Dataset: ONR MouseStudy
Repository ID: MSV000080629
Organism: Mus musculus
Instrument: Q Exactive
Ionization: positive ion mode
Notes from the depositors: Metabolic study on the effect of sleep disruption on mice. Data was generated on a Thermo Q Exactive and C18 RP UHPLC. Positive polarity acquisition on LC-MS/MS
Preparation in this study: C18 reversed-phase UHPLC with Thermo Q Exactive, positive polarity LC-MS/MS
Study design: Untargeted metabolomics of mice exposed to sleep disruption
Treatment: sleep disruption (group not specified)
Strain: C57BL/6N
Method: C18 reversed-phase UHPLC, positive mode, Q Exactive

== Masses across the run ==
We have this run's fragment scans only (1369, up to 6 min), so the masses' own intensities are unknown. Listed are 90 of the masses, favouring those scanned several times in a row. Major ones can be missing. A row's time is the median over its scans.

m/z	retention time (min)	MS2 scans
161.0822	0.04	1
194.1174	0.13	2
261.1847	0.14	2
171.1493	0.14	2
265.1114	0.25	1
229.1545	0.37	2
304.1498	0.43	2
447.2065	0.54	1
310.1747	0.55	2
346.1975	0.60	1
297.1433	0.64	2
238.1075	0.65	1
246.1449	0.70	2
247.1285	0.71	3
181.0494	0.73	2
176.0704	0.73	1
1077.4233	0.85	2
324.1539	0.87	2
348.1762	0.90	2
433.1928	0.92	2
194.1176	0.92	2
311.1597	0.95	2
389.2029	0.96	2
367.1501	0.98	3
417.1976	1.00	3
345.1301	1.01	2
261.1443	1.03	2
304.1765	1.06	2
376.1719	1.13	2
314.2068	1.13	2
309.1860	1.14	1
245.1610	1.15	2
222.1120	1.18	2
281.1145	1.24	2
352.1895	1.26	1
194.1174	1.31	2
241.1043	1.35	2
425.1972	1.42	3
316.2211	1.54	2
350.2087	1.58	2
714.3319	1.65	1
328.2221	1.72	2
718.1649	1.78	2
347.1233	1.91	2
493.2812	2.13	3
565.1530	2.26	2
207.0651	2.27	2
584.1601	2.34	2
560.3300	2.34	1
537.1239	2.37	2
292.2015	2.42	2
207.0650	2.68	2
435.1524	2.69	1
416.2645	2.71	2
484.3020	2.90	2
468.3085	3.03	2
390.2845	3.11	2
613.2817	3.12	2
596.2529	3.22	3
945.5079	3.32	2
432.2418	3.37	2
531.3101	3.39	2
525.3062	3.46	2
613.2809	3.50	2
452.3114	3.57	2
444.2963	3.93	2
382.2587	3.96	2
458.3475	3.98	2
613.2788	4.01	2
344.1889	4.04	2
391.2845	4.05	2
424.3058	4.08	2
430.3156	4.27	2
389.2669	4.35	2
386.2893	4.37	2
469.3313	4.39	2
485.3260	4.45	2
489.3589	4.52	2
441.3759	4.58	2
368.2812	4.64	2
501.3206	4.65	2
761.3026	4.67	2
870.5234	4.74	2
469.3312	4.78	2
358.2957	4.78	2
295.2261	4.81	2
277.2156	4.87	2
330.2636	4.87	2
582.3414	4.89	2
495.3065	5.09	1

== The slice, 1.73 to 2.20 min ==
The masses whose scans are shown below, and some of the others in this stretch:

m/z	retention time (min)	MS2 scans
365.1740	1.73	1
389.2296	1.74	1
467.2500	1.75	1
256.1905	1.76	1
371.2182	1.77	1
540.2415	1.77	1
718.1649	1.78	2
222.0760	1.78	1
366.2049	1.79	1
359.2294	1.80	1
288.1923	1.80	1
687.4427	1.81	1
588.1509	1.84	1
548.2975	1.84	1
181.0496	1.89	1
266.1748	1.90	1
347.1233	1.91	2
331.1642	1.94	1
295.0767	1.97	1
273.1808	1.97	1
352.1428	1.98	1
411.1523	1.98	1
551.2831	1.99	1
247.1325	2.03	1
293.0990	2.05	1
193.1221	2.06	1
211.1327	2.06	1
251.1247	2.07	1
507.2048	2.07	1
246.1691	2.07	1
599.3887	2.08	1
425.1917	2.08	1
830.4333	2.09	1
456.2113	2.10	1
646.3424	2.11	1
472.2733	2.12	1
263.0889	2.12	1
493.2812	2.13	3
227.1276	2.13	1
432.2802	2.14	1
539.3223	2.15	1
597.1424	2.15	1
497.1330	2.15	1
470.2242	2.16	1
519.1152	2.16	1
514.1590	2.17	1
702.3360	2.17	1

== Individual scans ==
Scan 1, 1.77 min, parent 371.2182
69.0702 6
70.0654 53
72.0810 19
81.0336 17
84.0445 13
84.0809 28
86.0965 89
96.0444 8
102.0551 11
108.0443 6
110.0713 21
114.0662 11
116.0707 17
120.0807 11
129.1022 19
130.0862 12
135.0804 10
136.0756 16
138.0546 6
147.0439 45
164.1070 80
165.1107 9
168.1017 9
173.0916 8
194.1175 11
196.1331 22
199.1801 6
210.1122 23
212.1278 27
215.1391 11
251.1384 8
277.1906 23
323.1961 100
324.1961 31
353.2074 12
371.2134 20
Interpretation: Tentative composition C18H31N2O6+.
Assigned peaks: m/z 69.0702 C5H9+; m/z 70.0654 C4H8N+; m/z 72.0810 C4H10N+; m/z 81.0336 C5H5O+; m/z 84.0445 C4H6NO+; m/z 84.0809 C5H10N+; m/z 86.0965 C5H12N+; m/z 96.0444 C5H6NO+; m/z 102.0551 C4H8NO2+; m/z 108.0443 C6H6NO+; m/z 116.0707 C5H10NO2+; m/z 120.0807 C8H10N+; m/z 129.1022 C6H13N2O+; m/z 130.0862 C6H12NO2+; m/z 135.0804 C9H11O+; m/z 136.0756 C8H10NO+; m/z 138.0546 C7H8NO2+; m/z 147.0439 C9H7O2+; m/z 164.1070 C10H14NO+; m/z 168.1017 C9H14NO2+; m/z 173.0916 C7H13N2O3+; m/z 194.1175 C11H16NO2+; m/z 196.1331 C11H18NO2+; m/z 199.1801 C11H23N2O+; m/z 210.1122 C11H16NO3+; m/z 212.1278 C11H18NO3+; m/z 215.1391 C10H19N2O3+; m/z 251.1384 C13H19N2O3+; m/z 277.1906 C16H25N2O2+ (loss of C2H6O4); m/z 323.1961 C17H27N2O4+ (loss of CH4O2); m/z 353.2074 C18H29N2O5+ (loss of H2O); m/z 371.2134 C18H31N2O6+ precursor

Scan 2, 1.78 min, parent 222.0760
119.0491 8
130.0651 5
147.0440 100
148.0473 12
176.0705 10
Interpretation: Tentatively 2-[[(E)-3-(4-hydroxyphenyl)prop-2-enoyl]amino]acetic acid, O=C(O)CNC(=O)C=Cc1ccc(O)cc1 (C11H11NO4, [M+H]+).
Chance of each structure for C11H11NO4 [M+H]+: 2-[[(E)-3-(4-hydroxyphenyl)prop-2-enoyl]amino]acetic acid, O=C(O)CNC(=O)C=Cc1ccc(O)cc1 0.64; something else 0.36
Assigned peaks: m/z 119.0491 C8H7O+; m/z 130.0651 C9H8N+ (loss of C2H4O4); m/z 147.0440 C9H7O2+ (loss of C2H5NO2); m/z 176.0705 C10H10NO2+ (loss of CH2O2)

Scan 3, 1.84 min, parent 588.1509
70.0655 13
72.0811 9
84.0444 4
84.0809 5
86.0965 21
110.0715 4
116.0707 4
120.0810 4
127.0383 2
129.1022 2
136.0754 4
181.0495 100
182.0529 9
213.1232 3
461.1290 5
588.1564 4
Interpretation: Tentative composition C24H30NO16+.
Assigned peaks: m/z 181.0495 C9H9O4+; m/z 461.1290 C19H25O13+; m/z 588.1564 C24H30NO16+ precursor

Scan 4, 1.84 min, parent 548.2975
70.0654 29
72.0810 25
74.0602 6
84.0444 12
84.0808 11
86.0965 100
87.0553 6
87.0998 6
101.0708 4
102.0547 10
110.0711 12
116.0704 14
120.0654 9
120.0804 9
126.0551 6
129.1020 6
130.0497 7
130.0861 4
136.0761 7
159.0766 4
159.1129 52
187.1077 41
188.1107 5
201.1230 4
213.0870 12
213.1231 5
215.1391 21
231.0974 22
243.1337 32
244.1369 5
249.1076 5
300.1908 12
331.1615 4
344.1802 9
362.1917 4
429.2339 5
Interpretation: Small ions: 136.0761 C8H10NO+, 130.0497 C5H8NO3+, 120.0804 C8H10N+, 120.0654 C4H10NO3+, 116.0704 C5H10NO2+, 102.0547 C4H8NO2+, 87.0553 C3H7N2O+, 86.0965 C5H12N+, 84.0808 C5H10N+, 84.0444 C4H6NO+, 74.0602 C3H8NO+, 72.0810 C4H10N+, 70.0654 C4H8N+. Often a marker: 86.0965 (leucine or isoleucine immonium), 70.0654 (proline immonium); isomers are possible.

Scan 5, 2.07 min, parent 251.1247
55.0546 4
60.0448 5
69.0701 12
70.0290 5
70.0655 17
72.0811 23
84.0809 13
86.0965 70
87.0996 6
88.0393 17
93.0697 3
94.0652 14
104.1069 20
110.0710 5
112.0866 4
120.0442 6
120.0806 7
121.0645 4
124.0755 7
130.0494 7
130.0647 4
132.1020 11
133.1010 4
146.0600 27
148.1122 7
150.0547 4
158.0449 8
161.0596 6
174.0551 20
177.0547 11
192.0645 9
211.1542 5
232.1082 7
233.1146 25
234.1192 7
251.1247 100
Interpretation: Mass differences fit H2O to 233.1146. Small ions: 130.0647 C9H8N+, 130.0494 C5H8NO3+, 120.0806 C8H10N+, 112.0866 C5H10N3+, 104.1069 C5H14NO+, 88.0393 C3H6NO2+, 86.0965 C5H12N+, 84.0809 C5H10N+, 72.0811 C4H10N+, 70.0655 C4H8N+, 70.0290 C3H4NO+, 69.0701 C5H9+, 60.0448 C2H6NO+, 55.0546 C4H7+. Often a marker: 104.1069 (choline), 86.0965 (leucine or isoleucine immonium), 84.0809 (lysine or pipecolate immonium); isomers are possible. Ranked ion formulas (unconfirmed): C10H15N6O2+, score 0.21.

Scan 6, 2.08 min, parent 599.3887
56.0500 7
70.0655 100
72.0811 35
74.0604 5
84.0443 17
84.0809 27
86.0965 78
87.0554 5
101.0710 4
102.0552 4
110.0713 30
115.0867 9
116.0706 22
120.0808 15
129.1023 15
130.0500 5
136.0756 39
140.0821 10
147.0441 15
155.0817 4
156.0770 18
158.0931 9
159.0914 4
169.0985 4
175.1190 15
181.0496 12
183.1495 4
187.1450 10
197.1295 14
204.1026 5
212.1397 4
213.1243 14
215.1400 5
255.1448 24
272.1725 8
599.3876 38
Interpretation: Small ions: 120.0808 C8H10N+, 116.0706 C5H10NO2+, 115.0867 C5H11N2O+, 86.0965 C5H12N+, 84.0809 C5H10N+, 84.0443 C4H6NO+, 72.0811 C4H10N+, 70.0655 C4H8N+, 56.0500 C3H6N+. Often a marker: 86.0965 (leucine or isoleucine immonium), 84.0809 (lysine or pipecolate immonium), 84.0443 (glutamate or glutamine fragment); isomers are possible.

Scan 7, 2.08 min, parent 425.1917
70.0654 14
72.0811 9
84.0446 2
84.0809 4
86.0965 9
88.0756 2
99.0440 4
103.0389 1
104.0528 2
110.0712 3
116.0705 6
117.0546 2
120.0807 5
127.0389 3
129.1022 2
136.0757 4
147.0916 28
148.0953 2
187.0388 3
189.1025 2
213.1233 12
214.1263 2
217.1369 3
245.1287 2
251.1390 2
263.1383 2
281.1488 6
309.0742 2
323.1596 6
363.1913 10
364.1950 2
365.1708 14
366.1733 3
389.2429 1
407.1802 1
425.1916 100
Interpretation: Tentative composition C20H29N2O8+.
Assigned peaks: m/z 70.0654 C4H8N+; m/z 72.0811 C4H10N+; m/z 84.0446 C4H6NO+; m/z 84.0809 C5H10N+; m/z 86.0965 C5H12N+; m/z 88.0756 C4H10NO+; m/z 99.0440 C5H7O2+; m/z 103.0389 C4H7O3+; m/z 116.0705 C5H10NO2+; m/z 117.0546 C5H9O3+; m/z 120.0807 C8H10N+; m/z 127.0389 C6H7O3+; m/z 129.1022 C6H13N2O+; m/z 136.0757 C8H10NO+; m/z 147.0916 C9H11N2+; m/z 187.0388 C11H7O3+; m/z 189.1025 C11H13N2O+; m/z 213.1233 C10H17N2O3+; m/z 245.1287 C14H17N2O2+; m/z 251.1390 C13H19N2O3+; m/z 263.1383 C14H19N2O3+; m/z 281.1488 C14H21N2O4+; m/z 323.1596 C16H23N2O5+; m/z 363.1913 C19H27N2O5+ (loss of CH2O3); m/z 365.1708 C18H25N2O6+ (loss of C2H4O2); m/z 407.1802 C20H27N2O7+ (loss of H2O); m/z 425.1916 C20H29N2O8+ precursor

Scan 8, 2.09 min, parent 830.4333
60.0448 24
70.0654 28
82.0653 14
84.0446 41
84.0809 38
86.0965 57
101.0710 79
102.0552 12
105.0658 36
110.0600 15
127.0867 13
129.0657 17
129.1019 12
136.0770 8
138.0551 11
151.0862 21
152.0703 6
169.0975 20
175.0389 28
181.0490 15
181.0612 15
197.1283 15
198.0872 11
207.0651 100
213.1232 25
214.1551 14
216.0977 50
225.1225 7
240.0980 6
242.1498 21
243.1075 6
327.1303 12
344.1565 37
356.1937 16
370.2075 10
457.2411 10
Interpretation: Likely formula C34H59N11O13 ([M+H]+, ion C34H60N11O13+).
Assigned peaks: m/z 60.0448 C2H6NO+; m/z 70.0654 C4H8N+; m/z 82.0653 C5H8N+; m/z 84.0446 C4H6NO+; m/z 84.0809 C5H10N+; m/z 86.0965 C5H12N+; m/z 101.0710 C4H9N2O+; m/z 102.0552 C4H8NO2+; m/z 105.0658 C3H9N2O2+; m/z 110.0600 C6H8NO+; m/z 127.0867 C6H11N2O+; m/z 129.0657 C5H9N2O2+; m/z 129.1019 C6H13N2O+; m/z 138.0551 C7H8NO2+; m/z 151.0862 C8H11N2O+; m/z 152.0703 C8H10NO2+; m/z 169.0975 C8H13N2O2+; m/z 175.0389 C10H7O3+; m/z 181.0490 C9H9O4+; m/z 181.0612 C8H9N2O3+; m/z 197.1283 C10H17N2O2+; m/z 198.0872 C8H12N3O3+; m/z 213.1232 C10H17N2O3+; m/z 214.1551 C10H20N3O2+; m/z 216.0977 C8H14N3O4+; m/z 225.1225 C11H17N2O3+; m/z 242.1498 C11H20N3O3+

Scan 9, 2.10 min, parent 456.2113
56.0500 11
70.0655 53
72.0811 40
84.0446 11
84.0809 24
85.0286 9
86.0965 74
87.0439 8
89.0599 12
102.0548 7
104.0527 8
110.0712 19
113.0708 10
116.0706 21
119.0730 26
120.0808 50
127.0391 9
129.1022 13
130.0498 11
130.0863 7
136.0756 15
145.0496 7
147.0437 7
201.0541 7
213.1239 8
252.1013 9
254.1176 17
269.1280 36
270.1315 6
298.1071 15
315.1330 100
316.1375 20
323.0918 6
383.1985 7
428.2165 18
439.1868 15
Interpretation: [M+H]+ of C24H29N3O6; a weak lead is Renieramide, CC(C)CC1NC(=O)C(N)Cc2ccc(O)c(c2)Oc2ccc(cc2)CC(C(=O)O)NC1=O or something close to it. Likely class: Carboxylic acids and derivatives.
Chance of each structure for C24H29N3O6 [M+H]+: Renieramide, CC(C)CC1NC(=O)C(N)Cc2ccc(O)c(c2)Oc2ccc(cc2)CC(C(=O)O)NC1=O 0.41; CCC(C)C1NC(=O)C(N)Cc2ccc(O)c(c2)Oc2ccc(cc2)CC(C(=O)O)NC1=O (in silico) 0.03; something else 0.56
Assigned peaks: m/z 56.0500 C3H6N+; m/z 70.0655 C4H8N+; m/z 72.0811 C4H10N+; m/z 84.0446 C4H6NO+; m/z 84.0809 C5H10N+; m/z 85.0286 C4H5O2+; m/z 86.0965 C5H12N+; m/z 87.0439 C4H7O2+; m/z 102.0548 C4H8NO2+; m/z 110.0712 C5H8N3+; m/z 113.0708 C5H9N2O+; m/z 116.0706 C5H10NO2+; m/z 119.0730 C8H9N+•; m/z 120.0808 C8H10N+; m/z 127.0391 C6H7O3+; m/z 129.1022 C6H13N2O+; m/z 130.0498 C5H8NO3+; m/z 130.0863 C6H12NO2+; m/z 136.0756 C8H10NO+; m/z 145.0496 C6H9O4+; m/z 147.0437 C9H7O2+; m/z 201.0541 C12H9O3+; m/z 213.1239 C10H17N2O3+; m/z 252.1013 C16H14NO2+; m/z 254.1176 C16H16NO2+; m/z 269.1280 C16H17N2O2+; m/z 298.1071 C17H16NO4+; m/z 315.1330 C17H19N2O4+; m/z 323.0918 C19H15O5+; m/z 383.1985 C22H27N2O4+ (loss of C2H3NO2); m/z 428.2165 C23H30N3O5+ (loss of CO); m/z 439.1868 C24H27N2O6+ (loss of NH3)

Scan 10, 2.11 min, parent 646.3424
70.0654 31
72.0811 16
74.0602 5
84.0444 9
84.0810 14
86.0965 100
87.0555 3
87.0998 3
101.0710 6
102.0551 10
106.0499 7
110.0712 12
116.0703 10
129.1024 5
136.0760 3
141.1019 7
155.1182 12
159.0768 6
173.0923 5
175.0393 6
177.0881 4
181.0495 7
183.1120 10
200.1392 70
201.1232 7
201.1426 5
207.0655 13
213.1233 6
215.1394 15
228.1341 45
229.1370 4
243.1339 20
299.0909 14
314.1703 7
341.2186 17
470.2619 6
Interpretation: Likely formula C27H47N7O11 ([M+H]+, ion C27H48N7O11+).
Assigned peaks: m/z 70.0654 C4H8N+; m/z 72.0811 C4H10N+; m/z 74.0602 C3H8NO+; m/z 84.0444 C4H6NO+; m/z 84.0810 C5H10N+; m/z 86.0965 C5H12N+; m/z 101.0710 C4H9N2O+; m/z 102.0551 C4H8NO2+; m/z 106.0499 C3H8NO3+; m/z 110.0712 C5H8N3+; m/z 116.0703 C5H10NO2+; m/z 129.1024 C6H13N2O+; m/z 141.1019 C7H13N2O+; m/z 155.1182 C8H15N2O+; m/z 159.0768 C6H11N2O3+; m/z 173.0923 C7H13N2O3+; m/z 175.0393 C10H7O3+; m/z 181.0495 C9H9O4+; m/z 183.1120 C9H15N2O2+; m/z 200.1392 C9H18N3O2+; m/z 201.1232 C9H17N2O3+; m/z 213.1233 C10H17N2O3+; m/z 215.1394 C10H19N2O3+; m/z 228.1341 C10H18N3O3+

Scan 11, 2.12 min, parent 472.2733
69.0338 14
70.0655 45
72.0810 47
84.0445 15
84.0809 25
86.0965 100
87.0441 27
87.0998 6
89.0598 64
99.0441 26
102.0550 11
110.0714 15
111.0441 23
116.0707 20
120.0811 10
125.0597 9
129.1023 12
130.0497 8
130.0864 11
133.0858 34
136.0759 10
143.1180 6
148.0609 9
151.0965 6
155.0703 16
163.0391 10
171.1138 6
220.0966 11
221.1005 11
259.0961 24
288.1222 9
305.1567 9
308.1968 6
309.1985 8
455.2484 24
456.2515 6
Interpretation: Composition C20H42NO11+; not identified further. A better scan would help confirm this.
Assigned peaks: m/z 69.0338 C4H5O+; m/z 87.0441 C4H7O2+; m/z 89.0598 C4H9O2+; m/z 99.0441 C5H7O2+; m/z 111.0441 C6H7O2+; m/z 125.0597 C7H9O2+; m/z 133.0858 C6H13O3+; m/z 151.0965 C6H15O4+; m/z 155.0703 C8H11O3+; m/z 163.0391 C9H7O3+; m/z 220.0966 C12H14NO3+; m/z 221.1005 C9H17O6+; m/z 259.0961 C15H15O4+; m/z 455.2484 C20H39O11+ (loss of NH3)

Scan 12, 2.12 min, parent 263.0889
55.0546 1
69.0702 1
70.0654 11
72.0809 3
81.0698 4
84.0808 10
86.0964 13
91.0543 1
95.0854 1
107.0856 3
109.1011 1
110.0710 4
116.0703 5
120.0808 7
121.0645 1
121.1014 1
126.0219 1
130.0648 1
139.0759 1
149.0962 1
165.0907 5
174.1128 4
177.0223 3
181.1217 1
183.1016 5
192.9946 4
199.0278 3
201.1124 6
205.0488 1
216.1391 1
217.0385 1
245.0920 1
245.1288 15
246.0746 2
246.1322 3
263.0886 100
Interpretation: Small ions: 130.0648 C9H8N+, 121.1014 C9H13+, 120.0808 C8H10N+, 116.0703 C5H10NO2+, 109.1011 C8H13+, 107.0856 C8H11+, 95.0854 C7H11+, 91.0543 C7H7+, 86.0964 C5H12N+, 84.0808 C5H10N+, 81.0698 C6H9+, 72.0809 C4H10N+, 70.0654 C4H8N+, 69.0702 C5H9+, 55.0546 C4H7+. Often a marker: 120.0808 (phenylalanine immonium), 86.0964 (leucine or isoleucine immonium), 84.0808 (lysine or pipecolate immonium); isomers are possible.

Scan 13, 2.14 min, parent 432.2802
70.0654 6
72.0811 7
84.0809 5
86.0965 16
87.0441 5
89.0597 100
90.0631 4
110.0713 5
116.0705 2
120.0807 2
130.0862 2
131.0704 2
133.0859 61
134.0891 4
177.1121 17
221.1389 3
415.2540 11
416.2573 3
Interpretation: [M+NH4]+ of C18H38O10, probably Nonaethylene glycol, OCCOCCOCCOCCOCCOCCOCCOCCOCCO. Likely class: Organooxygen compounds.
Chance of each structure for C18H38O10 [M+NH4]+: Nonaethylene glycol, OCCOCCOCCOCCOCCOCCOCCOCCOCCO 0.83; something else 0.17
Assigned peaks: m/z 87.0441 C4H7O2+; m/z 89.0597 C4H9O2+ from *CCOCCO; m/z 133.0859 C6H13O3+ from *CCOCCOCCO; m/z 177.1121 C8H17O4+ from *CCOCCOCCOCCO; m/z 415.2540 C18H39O10+ (loss of NH3)

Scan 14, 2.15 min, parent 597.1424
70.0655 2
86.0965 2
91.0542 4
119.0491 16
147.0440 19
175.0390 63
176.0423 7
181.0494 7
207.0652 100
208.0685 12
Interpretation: Tentative composition C26H29O16+. A better scan would help confirm this.
Assigned peaks: m/z 119.0491 C8H7O+; m/z 147.0440 C9H7O2+; m/z 175.0390 C10H7O3+; m/z 181.0494 C9H9O4+; m/z 207.0652 C11H11O4+

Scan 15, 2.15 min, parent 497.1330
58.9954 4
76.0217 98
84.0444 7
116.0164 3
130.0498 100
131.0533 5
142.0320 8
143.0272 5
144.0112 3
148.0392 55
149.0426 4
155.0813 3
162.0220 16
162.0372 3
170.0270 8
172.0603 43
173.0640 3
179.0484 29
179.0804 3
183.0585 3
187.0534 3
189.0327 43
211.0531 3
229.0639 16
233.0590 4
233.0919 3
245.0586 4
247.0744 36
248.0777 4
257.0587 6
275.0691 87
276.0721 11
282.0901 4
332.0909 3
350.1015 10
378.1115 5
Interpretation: Likely formula C20H24N4O9S ([M+H]+, ion C20H25N4O9S+). Likely class: Carboxylic acids and derivatives.
Assigned peaks: m/z 58.9954 C2H3S+; m/z 76.0217 C2H6NS+; m/z 84.0444 C4H6NO+; m/z 130.0498 C5H8NO3+; m/z 142.0320 C6H8NOS+; m/z 143.0272 C5H7N2OS+; m/z 148.0392 C8H6NO2+; m/z 162.0220 C5H8NO3S+; m/z 170.0270 C7H8NO2S+; m/z 172.0603 C7H10NO4+; m/z 350.1015 C12H20N3O7S+; m/z 378.1115 C17H20N3O5S+

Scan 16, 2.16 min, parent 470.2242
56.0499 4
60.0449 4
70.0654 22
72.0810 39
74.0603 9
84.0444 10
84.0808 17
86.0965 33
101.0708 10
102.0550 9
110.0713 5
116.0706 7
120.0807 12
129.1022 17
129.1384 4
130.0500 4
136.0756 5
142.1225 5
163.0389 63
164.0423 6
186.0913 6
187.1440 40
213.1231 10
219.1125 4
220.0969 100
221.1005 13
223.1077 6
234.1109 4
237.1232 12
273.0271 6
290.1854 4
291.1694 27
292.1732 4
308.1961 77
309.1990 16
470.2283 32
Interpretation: [M+H]+ of C25H31N3O6; a weak lead is NCCCCN(CCCNC(=O)C=Cc1ccc(O)c(O)c1)C(=O)C=Cc1ccc(O)c(O)c1 or something close to it.
Chance of each structure for C25H31N3O6 [M+H]+: NCCCCN(CCCNC(=O)C=Cc1ccc(O)c(O)c1)C(=O)C=Cc1ccc(O)c(O)c1 0.11; NCCCCNCCCN(C(=O)C=Cc1ccc(O)c(O)c1)C(=O)C=Cc1ccc(O)c(O)c1 0.04; NCCCN(CCCCNC(=O)C=Cc1ccc(O)c(O)c1)C(=O)C=Cc1ccc(O)c(O)c1 0.03; something else 0.82
Assigned peaks: m/z 56.0499 C3H6N+; m/z 70.0654 C4H8N+; m/z 72.0810 C4H10N+; m/z 74.0603 C3H8NO+; m/z 84.0444 C4H6NO+; m/z 84.0808 C5H10N+; m/z 86.0965 C5H12N+; m/z 101.0708 C4H9N2O+; m/z 102.0550 C4H8NO2+; m/z 110.0713 C5H8N3+; m/z 116.0706 C5H10NO2+; m/z 120.0807 C8H10N+; m/z 129.1022 C6H13N2O+; m/z 129.1384 C7H17N2+; m/z 136.0756 C8H10NO+; m/z 142.1225 C8H16NO+; m/z 163.0389 C9H7O3+; m/z 186.0913 C12H12NO+; m/z 187.1440 C9H19N2O2+; m/z 213.1231 C10H17N2O3+; m/z 220.0969 C12H14NO3+; m/z 223.1077 C11H15N2O3+; m/z 234.1109 C13H16NO3+; m/z 237.1232 C12H17N2O3+; m/z 290.1854 C16H24N3O2+; m/z 291.1694 C16H23N2O3+; m/z 308.1961 C16H26N3O3+; m/z 470.2283 C25H32N3O6+ precursor

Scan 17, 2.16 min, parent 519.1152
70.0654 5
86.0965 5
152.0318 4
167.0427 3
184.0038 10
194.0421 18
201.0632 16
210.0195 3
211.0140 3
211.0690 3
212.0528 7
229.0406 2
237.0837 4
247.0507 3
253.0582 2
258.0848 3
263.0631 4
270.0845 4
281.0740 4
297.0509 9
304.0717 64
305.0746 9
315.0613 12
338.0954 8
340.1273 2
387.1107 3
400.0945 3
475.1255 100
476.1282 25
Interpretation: Elutes with scan 15, and the two masses fit one molecule, C20H24N4O9S, as [M+H]+ there and [M+Na]+ here. So this ion is probably C20H24N4NaO9S+.
Assigned peaks: m/z 70.0654 C4H8N+; m/z 86.0965 C5H12N+; m/z 194.0421 C7H9NNaO4+; m/z 201.0632 C9H10N2NaO2+; m/z 475.1255 C19H24N4NaO7S+ (loss of CO2)

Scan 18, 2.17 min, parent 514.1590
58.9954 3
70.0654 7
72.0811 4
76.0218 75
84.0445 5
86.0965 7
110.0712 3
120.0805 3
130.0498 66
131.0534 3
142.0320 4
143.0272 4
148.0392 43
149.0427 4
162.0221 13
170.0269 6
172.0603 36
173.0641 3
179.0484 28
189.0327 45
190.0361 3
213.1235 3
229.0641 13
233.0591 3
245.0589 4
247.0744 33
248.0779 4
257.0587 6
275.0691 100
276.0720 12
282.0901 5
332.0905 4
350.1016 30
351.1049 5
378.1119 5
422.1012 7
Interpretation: Appears at about the same time as scan 15, and the two masses fit one molecule, C20H24N4O9S, as [M+H]+ there and [M+NH4]+ here. That would make the ion C20H28N5O9S+.
Assigned peaks: m/z 70.0654 C4H8N+; m/z 76.0218 C2H6NS+; m/z 84.0445 C4H6NO+; m/z 86.0965 C5H12N+; m/z 130.0498 C5H8NO3+; m/z 142.0320 C6H8NOS+; m/z 148.0392 C8H6NO2+; m/z 162.0221 C5H8NO3S+; m/z 170.0269 C7H8NO2S+; m/z 172.0603 C7H10NO4+; m/z 350.1016 C12H20N3O7S+; m/z 378.1119 C17H20N3O5S+; m/z 422.1012 C18H20N3O7S+ (loss of C2H8N2O2)

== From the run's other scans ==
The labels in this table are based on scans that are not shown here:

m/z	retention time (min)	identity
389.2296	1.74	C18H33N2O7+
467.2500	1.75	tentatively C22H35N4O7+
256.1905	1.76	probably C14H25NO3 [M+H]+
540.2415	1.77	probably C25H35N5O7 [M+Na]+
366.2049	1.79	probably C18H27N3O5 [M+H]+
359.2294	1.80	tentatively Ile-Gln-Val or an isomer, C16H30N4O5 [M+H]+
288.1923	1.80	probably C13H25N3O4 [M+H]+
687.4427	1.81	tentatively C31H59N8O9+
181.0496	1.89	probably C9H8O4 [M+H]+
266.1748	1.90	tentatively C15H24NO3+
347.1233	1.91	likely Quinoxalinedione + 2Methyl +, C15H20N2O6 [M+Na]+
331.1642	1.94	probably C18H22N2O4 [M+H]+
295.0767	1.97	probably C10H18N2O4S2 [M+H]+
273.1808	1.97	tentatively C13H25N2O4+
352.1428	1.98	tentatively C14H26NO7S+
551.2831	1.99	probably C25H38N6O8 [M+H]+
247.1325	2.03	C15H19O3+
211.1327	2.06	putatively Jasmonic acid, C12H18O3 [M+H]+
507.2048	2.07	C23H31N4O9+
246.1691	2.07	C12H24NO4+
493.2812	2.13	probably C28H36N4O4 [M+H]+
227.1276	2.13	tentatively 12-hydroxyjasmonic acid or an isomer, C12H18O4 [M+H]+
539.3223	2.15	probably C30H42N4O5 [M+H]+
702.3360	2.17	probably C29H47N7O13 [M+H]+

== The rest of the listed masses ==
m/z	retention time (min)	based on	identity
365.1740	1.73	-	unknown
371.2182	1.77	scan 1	tentatively C18H31N2O6+
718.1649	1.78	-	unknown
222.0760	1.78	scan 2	tentatively 2-[[(E)-3-(4-hydroxyphenyl)prop-2-enoyl]amino]acetic acid, C11H11NO4 [M+H]+
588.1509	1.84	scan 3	tentatively C24H30NO16+
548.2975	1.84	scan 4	unknown
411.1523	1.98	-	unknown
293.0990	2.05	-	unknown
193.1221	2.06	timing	probably [M+H-H2O]+ of the molecule that gives 211.1327 (putatively Jasmonic acid)
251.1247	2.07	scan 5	unknown
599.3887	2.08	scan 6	unknown
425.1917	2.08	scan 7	tentatively C20H29N2O8+
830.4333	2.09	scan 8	probably C34H59N11O13 [M+H]+
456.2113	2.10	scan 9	tentatively Renieramide or an isomer, C24H29N3O6 [M+H]+
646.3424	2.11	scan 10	probably C27H47N7O11 [M+H]+
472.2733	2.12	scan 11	probably C20H42NO11+
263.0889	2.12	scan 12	unknown
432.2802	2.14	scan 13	likely Nonaethylene glycol, C18H38O10 [M+NH4]+, usually a lab contaminant
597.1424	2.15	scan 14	tentatively C26H29O16+
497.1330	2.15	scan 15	probably C20H24N4O9S [M+H]+
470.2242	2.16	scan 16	tentatively NCCCCN(CCCNC(=O)C=Cc1ccc(O)c(O)c1)C(=O)C=Cc1ccc(O)c(O)c1 or an isomer, C25H31N3O6 [M+H]+
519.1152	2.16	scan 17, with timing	probably [M+Na]+ of the molecule that gives 497.1330 (C20H24N4O9S)
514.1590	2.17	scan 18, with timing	probably [M+NH4]+ of the molecule that gives 497.1330 (C20H24N4O9S)

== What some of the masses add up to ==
- At 2.06 min, 2 masses probably come from one molecule, putatively Jasmonic acid (C12H18O3): 211.1327 [M+H]+ and 193.1221 [M+H-H2O]+.
- At 2.15 min, 3 masses probably come from one molecule, C20H24N4O9S: 497.1330 [M+H]+, 519.1152 [M+Na]+ and 514.1590 [M+NH4]+.